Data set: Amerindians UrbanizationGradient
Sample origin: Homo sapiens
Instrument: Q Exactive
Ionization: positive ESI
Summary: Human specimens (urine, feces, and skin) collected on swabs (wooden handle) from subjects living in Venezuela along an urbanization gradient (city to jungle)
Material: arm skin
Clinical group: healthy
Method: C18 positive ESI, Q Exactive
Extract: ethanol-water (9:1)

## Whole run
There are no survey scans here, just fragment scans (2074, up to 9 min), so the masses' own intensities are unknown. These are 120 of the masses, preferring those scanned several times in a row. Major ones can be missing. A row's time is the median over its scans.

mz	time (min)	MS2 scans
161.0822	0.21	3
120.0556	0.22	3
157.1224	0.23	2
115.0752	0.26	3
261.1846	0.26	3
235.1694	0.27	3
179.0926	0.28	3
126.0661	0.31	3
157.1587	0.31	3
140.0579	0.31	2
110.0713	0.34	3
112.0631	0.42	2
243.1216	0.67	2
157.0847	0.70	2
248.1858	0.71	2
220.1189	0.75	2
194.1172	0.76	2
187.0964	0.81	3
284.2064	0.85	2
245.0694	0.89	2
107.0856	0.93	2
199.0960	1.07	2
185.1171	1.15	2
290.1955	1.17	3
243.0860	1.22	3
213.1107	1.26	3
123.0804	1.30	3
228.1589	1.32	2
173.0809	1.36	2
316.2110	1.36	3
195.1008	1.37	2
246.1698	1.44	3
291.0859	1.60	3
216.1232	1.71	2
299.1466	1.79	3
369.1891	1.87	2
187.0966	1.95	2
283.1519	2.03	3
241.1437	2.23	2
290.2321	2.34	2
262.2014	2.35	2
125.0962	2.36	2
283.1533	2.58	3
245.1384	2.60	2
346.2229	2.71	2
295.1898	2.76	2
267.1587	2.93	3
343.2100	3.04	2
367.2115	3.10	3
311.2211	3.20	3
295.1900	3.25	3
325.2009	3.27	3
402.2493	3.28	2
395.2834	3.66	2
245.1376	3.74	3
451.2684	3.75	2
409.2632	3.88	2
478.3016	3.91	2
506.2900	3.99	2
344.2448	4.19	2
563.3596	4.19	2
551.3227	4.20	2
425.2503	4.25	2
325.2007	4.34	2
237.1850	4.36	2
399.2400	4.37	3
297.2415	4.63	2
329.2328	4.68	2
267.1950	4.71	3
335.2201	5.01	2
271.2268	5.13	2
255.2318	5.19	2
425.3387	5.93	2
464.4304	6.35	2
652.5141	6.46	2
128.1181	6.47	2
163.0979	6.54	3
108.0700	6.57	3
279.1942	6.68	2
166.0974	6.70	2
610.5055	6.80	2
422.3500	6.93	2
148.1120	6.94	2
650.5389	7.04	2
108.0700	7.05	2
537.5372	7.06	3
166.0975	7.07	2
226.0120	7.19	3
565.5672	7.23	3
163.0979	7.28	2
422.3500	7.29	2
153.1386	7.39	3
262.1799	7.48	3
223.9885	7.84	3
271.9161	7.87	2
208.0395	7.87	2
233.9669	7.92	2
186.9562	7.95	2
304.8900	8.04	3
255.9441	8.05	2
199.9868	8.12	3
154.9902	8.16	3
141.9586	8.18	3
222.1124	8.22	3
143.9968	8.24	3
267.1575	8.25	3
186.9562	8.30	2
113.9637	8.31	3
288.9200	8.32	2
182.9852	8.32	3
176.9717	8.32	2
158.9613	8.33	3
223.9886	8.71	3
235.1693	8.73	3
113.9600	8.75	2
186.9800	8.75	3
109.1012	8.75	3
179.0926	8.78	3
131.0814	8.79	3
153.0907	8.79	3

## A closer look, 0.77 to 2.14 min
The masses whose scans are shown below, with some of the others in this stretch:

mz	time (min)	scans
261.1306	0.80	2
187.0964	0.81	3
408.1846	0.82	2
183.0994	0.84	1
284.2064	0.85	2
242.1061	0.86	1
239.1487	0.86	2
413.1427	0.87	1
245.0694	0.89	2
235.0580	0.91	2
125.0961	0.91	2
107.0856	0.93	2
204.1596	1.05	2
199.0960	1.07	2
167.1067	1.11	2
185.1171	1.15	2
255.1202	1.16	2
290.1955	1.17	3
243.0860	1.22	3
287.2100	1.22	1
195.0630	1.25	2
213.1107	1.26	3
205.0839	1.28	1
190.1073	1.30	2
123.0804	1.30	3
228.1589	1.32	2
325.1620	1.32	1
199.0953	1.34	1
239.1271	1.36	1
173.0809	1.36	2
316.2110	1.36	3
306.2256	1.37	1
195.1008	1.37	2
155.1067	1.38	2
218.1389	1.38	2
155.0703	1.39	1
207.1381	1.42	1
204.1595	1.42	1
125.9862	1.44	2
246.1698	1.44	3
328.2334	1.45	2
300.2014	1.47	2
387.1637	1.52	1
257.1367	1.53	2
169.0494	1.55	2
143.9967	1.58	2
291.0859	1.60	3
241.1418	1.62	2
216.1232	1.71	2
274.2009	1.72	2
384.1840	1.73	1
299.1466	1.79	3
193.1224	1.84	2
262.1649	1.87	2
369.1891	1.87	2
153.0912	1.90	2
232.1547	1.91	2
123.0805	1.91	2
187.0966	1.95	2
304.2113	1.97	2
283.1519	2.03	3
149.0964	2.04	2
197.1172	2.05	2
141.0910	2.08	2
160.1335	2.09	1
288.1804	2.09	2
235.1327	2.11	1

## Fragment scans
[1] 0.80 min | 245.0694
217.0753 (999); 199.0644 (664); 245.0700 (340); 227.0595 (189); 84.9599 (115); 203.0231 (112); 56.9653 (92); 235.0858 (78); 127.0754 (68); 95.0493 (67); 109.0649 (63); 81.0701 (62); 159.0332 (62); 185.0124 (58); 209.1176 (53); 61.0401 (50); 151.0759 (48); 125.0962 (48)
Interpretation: Reads as metal adduct ion. (p = 0.62)

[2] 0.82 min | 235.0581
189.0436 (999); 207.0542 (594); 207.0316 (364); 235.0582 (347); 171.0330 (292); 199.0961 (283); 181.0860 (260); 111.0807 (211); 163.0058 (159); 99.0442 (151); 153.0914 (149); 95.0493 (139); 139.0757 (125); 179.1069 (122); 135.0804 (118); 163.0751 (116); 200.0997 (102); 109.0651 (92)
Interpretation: Best ion formula, uncertain: C10H12NaO5+. A better scan would help confirm this. Much of the strong signal is not assigned to this ion.

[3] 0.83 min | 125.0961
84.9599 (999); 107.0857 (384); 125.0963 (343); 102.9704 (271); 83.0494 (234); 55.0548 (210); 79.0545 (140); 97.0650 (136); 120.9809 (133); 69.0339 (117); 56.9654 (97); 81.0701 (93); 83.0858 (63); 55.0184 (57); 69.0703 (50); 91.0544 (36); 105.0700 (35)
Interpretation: Likely formula C8H12O ([M+H]+, ion C8H13O+).

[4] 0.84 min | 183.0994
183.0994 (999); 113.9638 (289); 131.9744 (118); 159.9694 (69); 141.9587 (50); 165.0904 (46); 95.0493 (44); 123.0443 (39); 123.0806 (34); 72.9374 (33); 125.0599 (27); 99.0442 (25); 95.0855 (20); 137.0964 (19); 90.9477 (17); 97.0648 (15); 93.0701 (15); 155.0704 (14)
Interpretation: No annotation.

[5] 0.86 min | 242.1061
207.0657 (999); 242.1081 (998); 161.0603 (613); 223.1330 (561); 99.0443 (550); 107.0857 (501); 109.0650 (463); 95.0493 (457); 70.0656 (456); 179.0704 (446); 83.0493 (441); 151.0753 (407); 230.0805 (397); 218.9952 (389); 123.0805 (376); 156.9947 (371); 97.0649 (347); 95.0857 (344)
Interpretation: Fragments with one fitting formula: 107.0857 C8H11+, 95.0857 C7H11+, 70.0656 C4H8N+. Commonly read as 70.0656 (proline immonium), though other structures fit.

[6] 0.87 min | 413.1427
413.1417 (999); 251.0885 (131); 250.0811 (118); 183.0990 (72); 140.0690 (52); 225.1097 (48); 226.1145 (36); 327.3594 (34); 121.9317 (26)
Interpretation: Likely formula C17H26O10 ([M+Na]+, ion C17H26NaO10+). (p = 0.80).
Chance of each structure for C17H26O10 [M+Na]+:
COc1cc(CC(O)CO)cc(OC)c1OC1OC(CO)C(O)C(O)C1O, p=51%
something else, p=49%
Peak formulas, by exact mass:
m/z 413.1417 C17H26NaO10+ (precursor)
m/z 251.0885 C11H16NaO5+
m/z 250.0811 C11H15NaO5+•
m/z 225.1097 C10H18NaO4+
m/z 183.0990 C8H16NaO3+

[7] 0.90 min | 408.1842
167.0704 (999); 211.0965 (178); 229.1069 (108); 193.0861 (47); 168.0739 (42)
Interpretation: Comes out with scan 6, and together they fit one molecule, C17H26O10, as [M+Na]+ there and [M+NH4]+ here. [M+NH4]+ of C17H26O10; a weak lead is COc1cc(CC(O)CO)cc(OC)c1OC1OC(CO)C(O)C(O)C1O or something close to it. (p = 0.53).
Peak formulas, by exact mass:
m/z 229.1069 C11H17O5+
m/z 211.0965 C11H15O4+
m/z 193.0861 C11H13O3+
m/z 167.0704 C9H11O3+

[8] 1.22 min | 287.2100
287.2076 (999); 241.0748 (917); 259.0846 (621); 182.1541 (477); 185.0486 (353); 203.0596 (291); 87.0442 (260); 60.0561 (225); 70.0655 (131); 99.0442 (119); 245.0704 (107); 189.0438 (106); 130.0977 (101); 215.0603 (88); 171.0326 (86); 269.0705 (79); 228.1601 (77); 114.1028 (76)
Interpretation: Best ion formula, uncertain: C13H27N4O3+. A better scan would help confirm this.

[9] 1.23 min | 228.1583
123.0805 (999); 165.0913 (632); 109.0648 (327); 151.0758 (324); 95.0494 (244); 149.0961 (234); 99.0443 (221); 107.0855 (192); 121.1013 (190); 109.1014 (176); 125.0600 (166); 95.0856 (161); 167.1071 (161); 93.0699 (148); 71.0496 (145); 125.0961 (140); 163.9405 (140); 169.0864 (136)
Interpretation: Likely formula C12H18O3 ([M+NH4]+, ion C12H22NO3+). (p = 0.89).
Peak formulas, by exact mass:
m/z 169.0864 C9H13O3+ (loss of C3H9N)
m/z 167.1071 C10H15O2+ (loss of C2H7NO)
m/z 165.0913 C10H13O2+
m/z 151.0758 C9H11O2+
m/z 125.0600 C7H9O2+
m/z 109.1014 C8H13+
m/z 109.0648 C7H9O+
m/z 107.0855 C8H11+
m/z 99.0443 C5H7O2+
m/z 95.0856 C7H11+
m/z 95.0494 C6H7O+
m/z 93.0699 C7H9+
m/z 71.0496 C4H7O+

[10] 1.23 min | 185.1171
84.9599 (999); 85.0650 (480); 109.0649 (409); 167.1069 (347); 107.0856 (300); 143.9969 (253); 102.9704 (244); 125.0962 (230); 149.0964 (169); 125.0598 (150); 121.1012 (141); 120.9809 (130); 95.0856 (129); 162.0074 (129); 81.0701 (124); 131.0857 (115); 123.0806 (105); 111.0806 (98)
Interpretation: Likely formula C10H16O3 ([M+H]+, ion C10H17O3+). (p = 0.85).
Peak formulas, by exact mass:
m/z 167.1069 C10H15O2+ (loss of H2O)
m/z 131.0857 C10H11+ (loss of 3 H2O)
m/z 125.0598 C7H9O2+ (loss of C3H8O)
m/z 111.0806 C7H11O+ (loss of C3H6O2)
m/z 109.0649 C7H9O+ (loss of C3H8O2)
m/z 107.0856 C8H11+ (loss of C2H6O3)
m/z 95.0856 C7H11+ (loss of C3H6O3)
m/z 85.0650 C5H9O+
m/z 81.0701 C6H9+

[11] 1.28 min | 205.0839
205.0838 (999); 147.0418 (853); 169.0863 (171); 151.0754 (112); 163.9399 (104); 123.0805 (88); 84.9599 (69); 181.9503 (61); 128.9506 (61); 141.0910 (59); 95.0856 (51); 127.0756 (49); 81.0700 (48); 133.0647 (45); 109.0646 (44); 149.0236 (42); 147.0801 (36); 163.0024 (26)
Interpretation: Best ion formula, uncertain: C10H14NaO3+. (p = 0.78).
Peak formulas, by exact mass:
m/z 205.0838 C10H14NaO3+ (precursor)
m/z 169.0863 C9H13O3+ (loss of CHNa)
m/z 151.0754 C9H11O2+ (loss of CH3NaO)
m/z 147.0801 C10H11O+
m/z 147.0418 C7H8NaO2+ (loss of C3H6O)
m/z 141.0910 C8H13O2+ (loss of C2HNaO)
m/z 133.0647 C9H9O+
m/z 127.0756 C7H11O2+ (loss of C3H3NaO)
m/z 109.0646 C7H9O+ (loss of C3H5NaO2)
m/z 95.0856 C7H11+
m/z 81.0700 C6H9+

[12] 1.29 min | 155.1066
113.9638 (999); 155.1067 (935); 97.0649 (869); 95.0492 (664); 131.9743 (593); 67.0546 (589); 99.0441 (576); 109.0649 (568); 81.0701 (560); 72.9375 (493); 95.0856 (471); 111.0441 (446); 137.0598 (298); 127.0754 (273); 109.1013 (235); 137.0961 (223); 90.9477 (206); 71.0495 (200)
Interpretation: Likely formula C9H14O2 ([M+H]+, ion C9H15O2+). (p = 0.90).
Peak formulas, by exact mass:
m/z 155.1067 C9H15O2+ (precursor)
m/z 137.0961 C9H13O+ (loss of H2O)
m/z 127.0754 C7H11O2+ (loss of C2H4)
m/z 111.0441 C6H7O2+ (loss of C3H8)
m/z 109.1013 C8H13+ (loss of CH2O2)
m/z 109.0649 C7H9O+ (loss of C2H6O)
m/z 99.0441 C5H7O2+ (loss of C4H8)
m/z 97.0649 C6H9O+ (loss of C3H6O)
m/z 95.0856 C7H11+ (loss of C2H4O2)
m/z 95.0492 C6H7O+ (loss of C3H8O)
m/z 81.0701 C6H9+ (loss of C3H6O2)
m/z 71.0495 C4H7O+ (loss of C5H8O)
m/z 67.0546 C5H7+ (loss of C4H8O2)

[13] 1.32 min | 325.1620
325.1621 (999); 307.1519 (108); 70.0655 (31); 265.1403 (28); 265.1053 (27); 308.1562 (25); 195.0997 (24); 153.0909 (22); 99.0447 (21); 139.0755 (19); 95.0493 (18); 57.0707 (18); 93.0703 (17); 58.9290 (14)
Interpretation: Losses from the precursor: H2O to 307.1519, C2H4O2 to 265.1403. Fragments with one fitting formula: 99.0447 C5H7O2+, 93.0703 C7H9+, 70.0655 C4H8N+, 57.0707 C4H9+. Commonly read as 70.0655 (proline immonium), though other structures fit. Candidate ion formulas, none certain: C12H25N2O8+, score 0.10.

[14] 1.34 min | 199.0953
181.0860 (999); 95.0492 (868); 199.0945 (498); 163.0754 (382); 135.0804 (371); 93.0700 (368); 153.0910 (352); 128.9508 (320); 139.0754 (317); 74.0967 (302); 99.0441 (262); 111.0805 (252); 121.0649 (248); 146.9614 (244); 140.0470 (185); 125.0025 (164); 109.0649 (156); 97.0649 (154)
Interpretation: Likely formula C10H14O4 ([M+H]+, ion C10H15O4+). (p = 0.83).
Peak formulas, by exact mass:
m/z 199.0945 C10H15O4+ (precursor)
m/z 181.0860 C10H13O3+ (loss of H2O)
m/z 163.0754 C10H11O2+ (loss of 2 H2O)
m/z 153.0910 C9H13O2+ (loss of CH2O2)
m/z 140.0470 C7H8O3+•
m/z 139.0754 C8H11O2+ (loss of C2H4O2)
m/z 121.0649 C8H9O+ (loss of C2H6O3)
m/z 111.0805 C7H11O+ (loss of C3H4O3)
m/z 109.0649 C7H9O+ (loss of C3H6O3)
m/z 99.0441 C5H7O2+
m/z 97.0649 C6H9O+
m/z 95.0492 C6H7O+
m/z 93.0700 C7H9+

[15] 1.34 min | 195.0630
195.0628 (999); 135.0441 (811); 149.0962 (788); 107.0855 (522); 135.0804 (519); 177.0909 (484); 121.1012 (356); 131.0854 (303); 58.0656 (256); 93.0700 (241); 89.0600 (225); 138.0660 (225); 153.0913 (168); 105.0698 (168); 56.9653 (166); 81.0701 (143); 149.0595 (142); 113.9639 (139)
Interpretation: Best ion formula, uncertain: C8H12NaO4+. A better scan would help confirm this.

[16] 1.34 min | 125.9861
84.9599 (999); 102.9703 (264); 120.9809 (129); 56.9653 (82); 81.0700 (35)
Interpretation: Likely calcium adduct ion: CaC3H4NO2+. (p = 0.65)

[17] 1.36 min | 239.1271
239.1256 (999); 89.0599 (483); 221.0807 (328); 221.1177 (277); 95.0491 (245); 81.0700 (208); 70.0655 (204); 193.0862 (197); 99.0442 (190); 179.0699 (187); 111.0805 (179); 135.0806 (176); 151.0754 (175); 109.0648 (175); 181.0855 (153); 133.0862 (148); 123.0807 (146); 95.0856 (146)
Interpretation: Losses from the precursor: H2O to 221.1177, C2H6O to 193.0862. Fragments with one fitting formula: 95.0856 C7H11+, 89.0599 C4H9O2+, 81.0700 C6H9+, 70.0655 C4H8N+. Commonly read as 89.0599 (polyethylene glycol unit), 70.0655 (proline immonium), though other structures fit.

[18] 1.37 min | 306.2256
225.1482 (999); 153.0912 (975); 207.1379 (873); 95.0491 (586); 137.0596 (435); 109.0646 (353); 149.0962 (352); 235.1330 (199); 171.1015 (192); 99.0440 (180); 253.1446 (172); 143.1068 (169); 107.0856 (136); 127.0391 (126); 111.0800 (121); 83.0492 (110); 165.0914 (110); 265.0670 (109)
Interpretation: Best ion formula, uncertain: C15H32NO5+. A better scan would help confirm this. (p = 0.55).
Peak formulas, by exact mass:
m/z 225.1482 C13H21O3+
m/z 207.1379 C13H19O2+
m/z 165.0914 C10H13O2+
m/z 153.0912 C9H13O2+
m/z 143.1068 C8H15O2+
m/z 137.0596 C8H9O2+
m/z 127.0391 C6H7O3+
m/z 111.0800 C7H11O+
m/z 109.0646 C7H9O+
m/z 107.0856 C8H11+
m/z 99.0440 C5H7O2+
m/z 95.0491 C6H7O+
m/z 83.0492 C5H7O+

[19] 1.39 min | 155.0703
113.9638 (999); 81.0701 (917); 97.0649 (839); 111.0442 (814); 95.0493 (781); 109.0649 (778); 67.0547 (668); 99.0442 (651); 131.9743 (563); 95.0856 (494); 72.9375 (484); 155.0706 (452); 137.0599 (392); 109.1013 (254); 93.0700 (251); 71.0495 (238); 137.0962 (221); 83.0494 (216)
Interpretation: Composition C8H11O3+; not identified further. (p = 1.00).
Peak formulas, by exact mass:
m/z 155.0706 C8H11O3+ (precursor)
m/z 137.0599 C8H9O2+ (loss of H2O)
m/z 111.0442 C6H7O2+ (loss of C2H4O)
m/z 109.0649 C7H9O+ (loss of CH2O2)
m/z 99.0442 C5H7O2+ (loss of C3H4O)
m/z 97.0649 C6H9O+ (loss of C2H2O2)
m/z 95.0493 C6H7O+ (loss of C2H4O2)
m/z 93.0700 C7H9+ (loss of CH2O3)
m/z 83.0494 C5H7O+ (loss of C3H4O2)
m/z 81.0701 C6H9+ (loss of C2H2O3)
m/z 71.0495 C4H7O+ (loss of C4H4O2)
m/z 67.0547 C5H7+ (loss of C3H4O3)

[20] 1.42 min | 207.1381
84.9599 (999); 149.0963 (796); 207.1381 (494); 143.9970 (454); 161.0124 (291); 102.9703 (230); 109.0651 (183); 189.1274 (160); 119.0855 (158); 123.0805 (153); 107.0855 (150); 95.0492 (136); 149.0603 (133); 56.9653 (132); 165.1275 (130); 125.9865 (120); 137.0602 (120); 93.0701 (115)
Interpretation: Composition C13H19O2+; not identified further. (p = 1.00).
Peak formulas, by exact mass:
m/z 207.1381 C13H19O2+ (precursor)
m/z 189.1274 C13H17O+ (loss of H2O)
m/z 165.1275 C11H17O+ (loss of C2H2O)
m/z 149.0603 C9H9O2+ (loss of C4H10)
m/z 137.0602 C8H9O2+ (loss of C5H10)
m/z 119.0855 C9H11+ (loss of C4H8O2)
m/z 109.0651 C7H9O+ (loss of C6H10O)
m/z 107.0855 C8H11+
m/z 95.0492 C6H7O+
m/z 93.0701 C7H9+

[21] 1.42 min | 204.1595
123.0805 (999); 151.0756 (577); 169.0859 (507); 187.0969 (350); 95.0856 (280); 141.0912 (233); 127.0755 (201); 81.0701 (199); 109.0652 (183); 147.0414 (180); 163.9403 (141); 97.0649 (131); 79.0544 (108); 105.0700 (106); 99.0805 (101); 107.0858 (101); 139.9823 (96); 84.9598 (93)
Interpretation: Likely formula C10H18O3 ([M+NH4]+, ion C10H22NO3+). (p = 0.77).
Peak formulas, by exact mass:
m/z 141.0912 C8H13O2+
m/z 127.0755 C7H11O2+
m/z 109.0652 C7H9O+
m/z 107.0858 C8H11+
m/z 105.0700 C8H9+
m/z 99.0805 C6H11O+
m/z 97.0649 C6H9O+
m/z 95.0856 C7H11+
m/z 81.0701 C6H9+
m/z 79.0544 C6H7+

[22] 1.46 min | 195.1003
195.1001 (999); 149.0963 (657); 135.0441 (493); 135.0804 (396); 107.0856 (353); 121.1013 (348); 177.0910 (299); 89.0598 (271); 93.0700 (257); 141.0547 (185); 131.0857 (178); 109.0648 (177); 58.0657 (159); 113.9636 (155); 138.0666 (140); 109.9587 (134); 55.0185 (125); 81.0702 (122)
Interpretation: Losses from the precursor: H2O to 177.0910. Fragments with one fitting formula: 131.0857 C10H11+, 107.0856 C8H11+, 93.0700 C7H9+, 89.0598 C4H9O2+, 81.0702 C6H9+, 58.0657 C3H8N+, 55.0185 C3H3O+. Commonly read as 89.0598 (polyethylene glycol unit), though other structures fit.

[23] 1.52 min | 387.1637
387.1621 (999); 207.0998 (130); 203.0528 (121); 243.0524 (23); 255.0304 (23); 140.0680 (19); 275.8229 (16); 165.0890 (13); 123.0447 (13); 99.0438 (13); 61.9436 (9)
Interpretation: Likely formula C16H28O9 ([M+Na]+, ion C16H28NaO9+). (p = 0.98).
Peak formulas, by exact mass:
m/z 387.1621 C16H28NaO9+ (precursor)
m/z 207.0998 C10H16NaO3+
m/z 203.0528 C6H12NaO6+
m/z 165.0890 C8H14NaO2+
m/z 123.0447 C7H7O2+
m/z 99.0438 C5H7O2+

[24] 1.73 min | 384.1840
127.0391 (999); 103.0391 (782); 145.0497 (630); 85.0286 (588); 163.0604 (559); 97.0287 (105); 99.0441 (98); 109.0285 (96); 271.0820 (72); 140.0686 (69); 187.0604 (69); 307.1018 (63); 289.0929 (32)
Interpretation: Likely formula C15H26O10 ([M+NH4]+, ion C15H30NO10+). (p = 1.00). Likely class: Saccharolipids.
Chance of each structure for C15H26O10 [M+NH4]+:
CC(C)OC1OC(COC(=O)CC(C)(O)CC(=O)O)C(O)C(O)C1O, p=22%
CC(C)OC1OC(CO)C(OC(=O)CC(C)(O)CC(=O)O)C(O)C1O, p=13%
something else, p=65%
Peak formulas, by exact mass:
m/z 307.1018 C12H19O9+
m/z 271.0820 C12H15O7+
m/z 187.0604 C8H11O5+
m/z 163.0604 C6H11O5+
m/z 145.0497 C6H9O4+
m/z 127.0391 C6H7O3+
m/z 109.0285 C6H5O2+
m/z 103.0391 C4H7O3+
m/z 99.0441 C5H7O2+
m/z 97.0287 C5H5O2+
m/z 85.0286 C4H5O2+

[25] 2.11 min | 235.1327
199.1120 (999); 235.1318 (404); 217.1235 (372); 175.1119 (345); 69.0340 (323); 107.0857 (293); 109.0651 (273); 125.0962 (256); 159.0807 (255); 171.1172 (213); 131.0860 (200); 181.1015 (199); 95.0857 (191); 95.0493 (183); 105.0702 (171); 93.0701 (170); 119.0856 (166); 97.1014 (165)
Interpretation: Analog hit: Rupestonic acid | C=C(C(=O)O)C1CCC(C)C2CC(=O)C(C)=C2C1 | [M+H]+ | delta -14.0157 | -CH2. Formula C14H18O3, [M+H]+. Treat the relationship as a lead only.
Peak formulas, by exact mass:
m/z 235.1318 C14H19O3+ (precursor)
m/z 217.1235 C14H17O2+ (loss of H2O)
m/z 199.1120 C14H15O+ (loss of 2 H2O)
m/z 181.1015 C14H13+ (loss of 3 H2O)
m/z 175.1119 C12H15O+ (loss of C2H4O2)
m/z 171.1172 C13H15+ (loss of CH2O2 + H2O)
m/z 159.0807 C11H11O+ (loss of C3H8O2)
m/z 131.0860 C10H11+
m/z 119.0856 C9H11+
m/z 109.0651 C7H9O+
m/z 107.0857 C8H11+
m/z 105.0702 C8H9+
m/z 95.0857 C7H11+
m/z 95.0493 C6H7O+
m/z 93.0701 C7H9+
m/z 69.0340 C4H5O+

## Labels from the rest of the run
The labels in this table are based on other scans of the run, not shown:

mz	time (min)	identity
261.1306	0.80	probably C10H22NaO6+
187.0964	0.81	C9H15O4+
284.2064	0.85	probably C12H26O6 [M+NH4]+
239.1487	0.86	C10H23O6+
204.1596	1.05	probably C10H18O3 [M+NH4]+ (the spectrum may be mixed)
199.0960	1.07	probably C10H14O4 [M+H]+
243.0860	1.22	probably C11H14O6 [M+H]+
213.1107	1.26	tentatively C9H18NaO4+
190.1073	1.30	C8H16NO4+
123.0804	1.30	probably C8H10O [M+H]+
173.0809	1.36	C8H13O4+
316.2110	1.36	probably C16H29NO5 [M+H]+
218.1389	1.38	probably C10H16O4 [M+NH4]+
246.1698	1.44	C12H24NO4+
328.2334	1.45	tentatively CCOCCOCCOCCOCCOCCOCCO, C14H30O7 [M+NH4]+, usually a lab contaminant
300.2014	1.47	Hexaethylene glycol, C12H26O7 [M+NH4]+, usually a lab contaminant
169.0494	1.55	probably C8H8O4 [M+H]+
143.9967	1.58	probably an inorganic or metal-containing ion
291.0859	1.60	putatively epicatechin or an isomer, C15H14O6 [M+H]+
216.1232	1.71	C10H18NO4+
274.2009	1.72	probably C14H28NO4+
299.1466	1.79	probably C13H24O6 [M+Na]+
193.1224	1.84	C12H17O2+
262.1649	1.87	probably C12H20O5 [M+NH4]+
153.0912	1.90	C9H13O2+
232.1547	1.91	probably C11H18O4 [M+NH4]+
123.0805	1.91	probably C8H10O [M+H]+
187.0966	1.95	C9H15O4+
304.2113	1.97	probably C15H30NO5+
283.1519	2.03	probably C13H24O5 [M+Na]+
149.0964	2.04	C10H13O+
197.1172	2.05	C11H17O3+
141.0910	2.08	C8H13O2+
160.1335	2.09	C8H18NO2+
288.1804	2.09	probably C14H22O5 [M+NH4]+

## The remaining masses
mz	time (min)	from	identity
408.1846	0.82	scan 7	tentatively COc1cc(CC(O)CO)cc(OC)c1OC1OC(CO)C(O)C(O)C1O or an isomer, C17H26O10 [M+NH4]+
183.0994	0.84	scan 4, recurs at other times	unknown (perhaps background, or a peak's tail)
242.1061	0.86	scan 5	unknown
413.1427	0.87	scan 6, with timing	probably [M+Na]+ of the molecule that gives 408.1846 (tentatively COc1cc(CC(O)CO)cc(OC)c1OC1OC(CO)C(O)C(O)C1O or an isomer)
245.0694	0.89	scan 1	probably a metal adduct ion
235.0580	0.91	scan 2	tentatively C10H12NaO5+ (the spectrum may be mixed)
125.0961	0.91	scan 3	probably C8H12O [M+H]+
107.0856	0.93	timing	probably [M+H-H2O]+ of the molecule that gives 125.0961 (C8H12O)
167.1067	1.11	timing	probably [M+H-H2O]+ of the molecule that gives 185.1171 (C10H16O3)
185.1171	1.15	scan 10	probably C10H16O3 [M+H]+
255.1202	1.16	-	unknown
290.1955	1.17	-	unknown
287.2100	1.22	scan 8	tentatively C13H27N4O3+
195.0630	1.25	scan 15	tentatively C8H12NaO4+
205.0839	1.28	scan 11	tentatively C10H14NaO3+
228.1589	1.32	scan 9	probably C12H18O3 [M+NH4]+
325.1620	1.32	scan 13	unknown
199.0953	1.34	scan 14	probably C10H14O4 [M+H]+
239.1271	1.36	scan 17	unknown
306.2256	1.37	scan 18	tentatively C15H32NO5+
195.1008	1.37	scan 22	unknown
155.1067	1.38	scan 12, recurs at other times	probably C9H14O2 [M+H]+ (perhaps background, or a peak's tail)
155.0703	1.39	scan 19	C8H11O3+
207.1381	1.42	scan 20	C13H19O2+
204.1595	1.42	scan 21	probably C10H18O3 [M+NH4]+
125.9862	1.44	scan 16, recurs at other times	probably a calcium adduct ion (perhaps background, or a peak's tail)
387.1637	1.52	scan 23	probably C16H28O9 [M+Na]+
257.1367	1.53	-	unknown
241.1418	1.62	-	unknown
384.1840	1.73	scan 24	probably C15H26O10 [M+NH4]+
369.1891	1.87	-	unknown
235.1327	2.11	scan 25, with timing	probably [M+H-2H2O]+ of the molecule that gives 288.1804 (C14H22O5)

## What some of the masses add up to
- At 0.82 min, 2 masses probably come from one molecule, tentatively COc1cc(CC(O)CO)cc(OC)c1OC1OC(CO)C(O)C(O)C1O or an isomer (C17H26O10): 408.1846 [M+NH4]+ and 413.1427 [M+Na]+.
- At 0.91 min, 2 masses probably come from one molecule, C8H12O: 125.0961 [M+H]+ and 107.0856 [M+H-H2O]+.
- At 1.15 min, 2 masses probably come from one molecule, C10H16O3: 185.1171 [M+H]+ and 167.1067 [M+H-H2O]+.
- At 2.09 min, 2 masses probably come from one molecule, C14H22O5: 288.1804 [M+NH4]+ and 235.1327 [M+H-2H2O]+.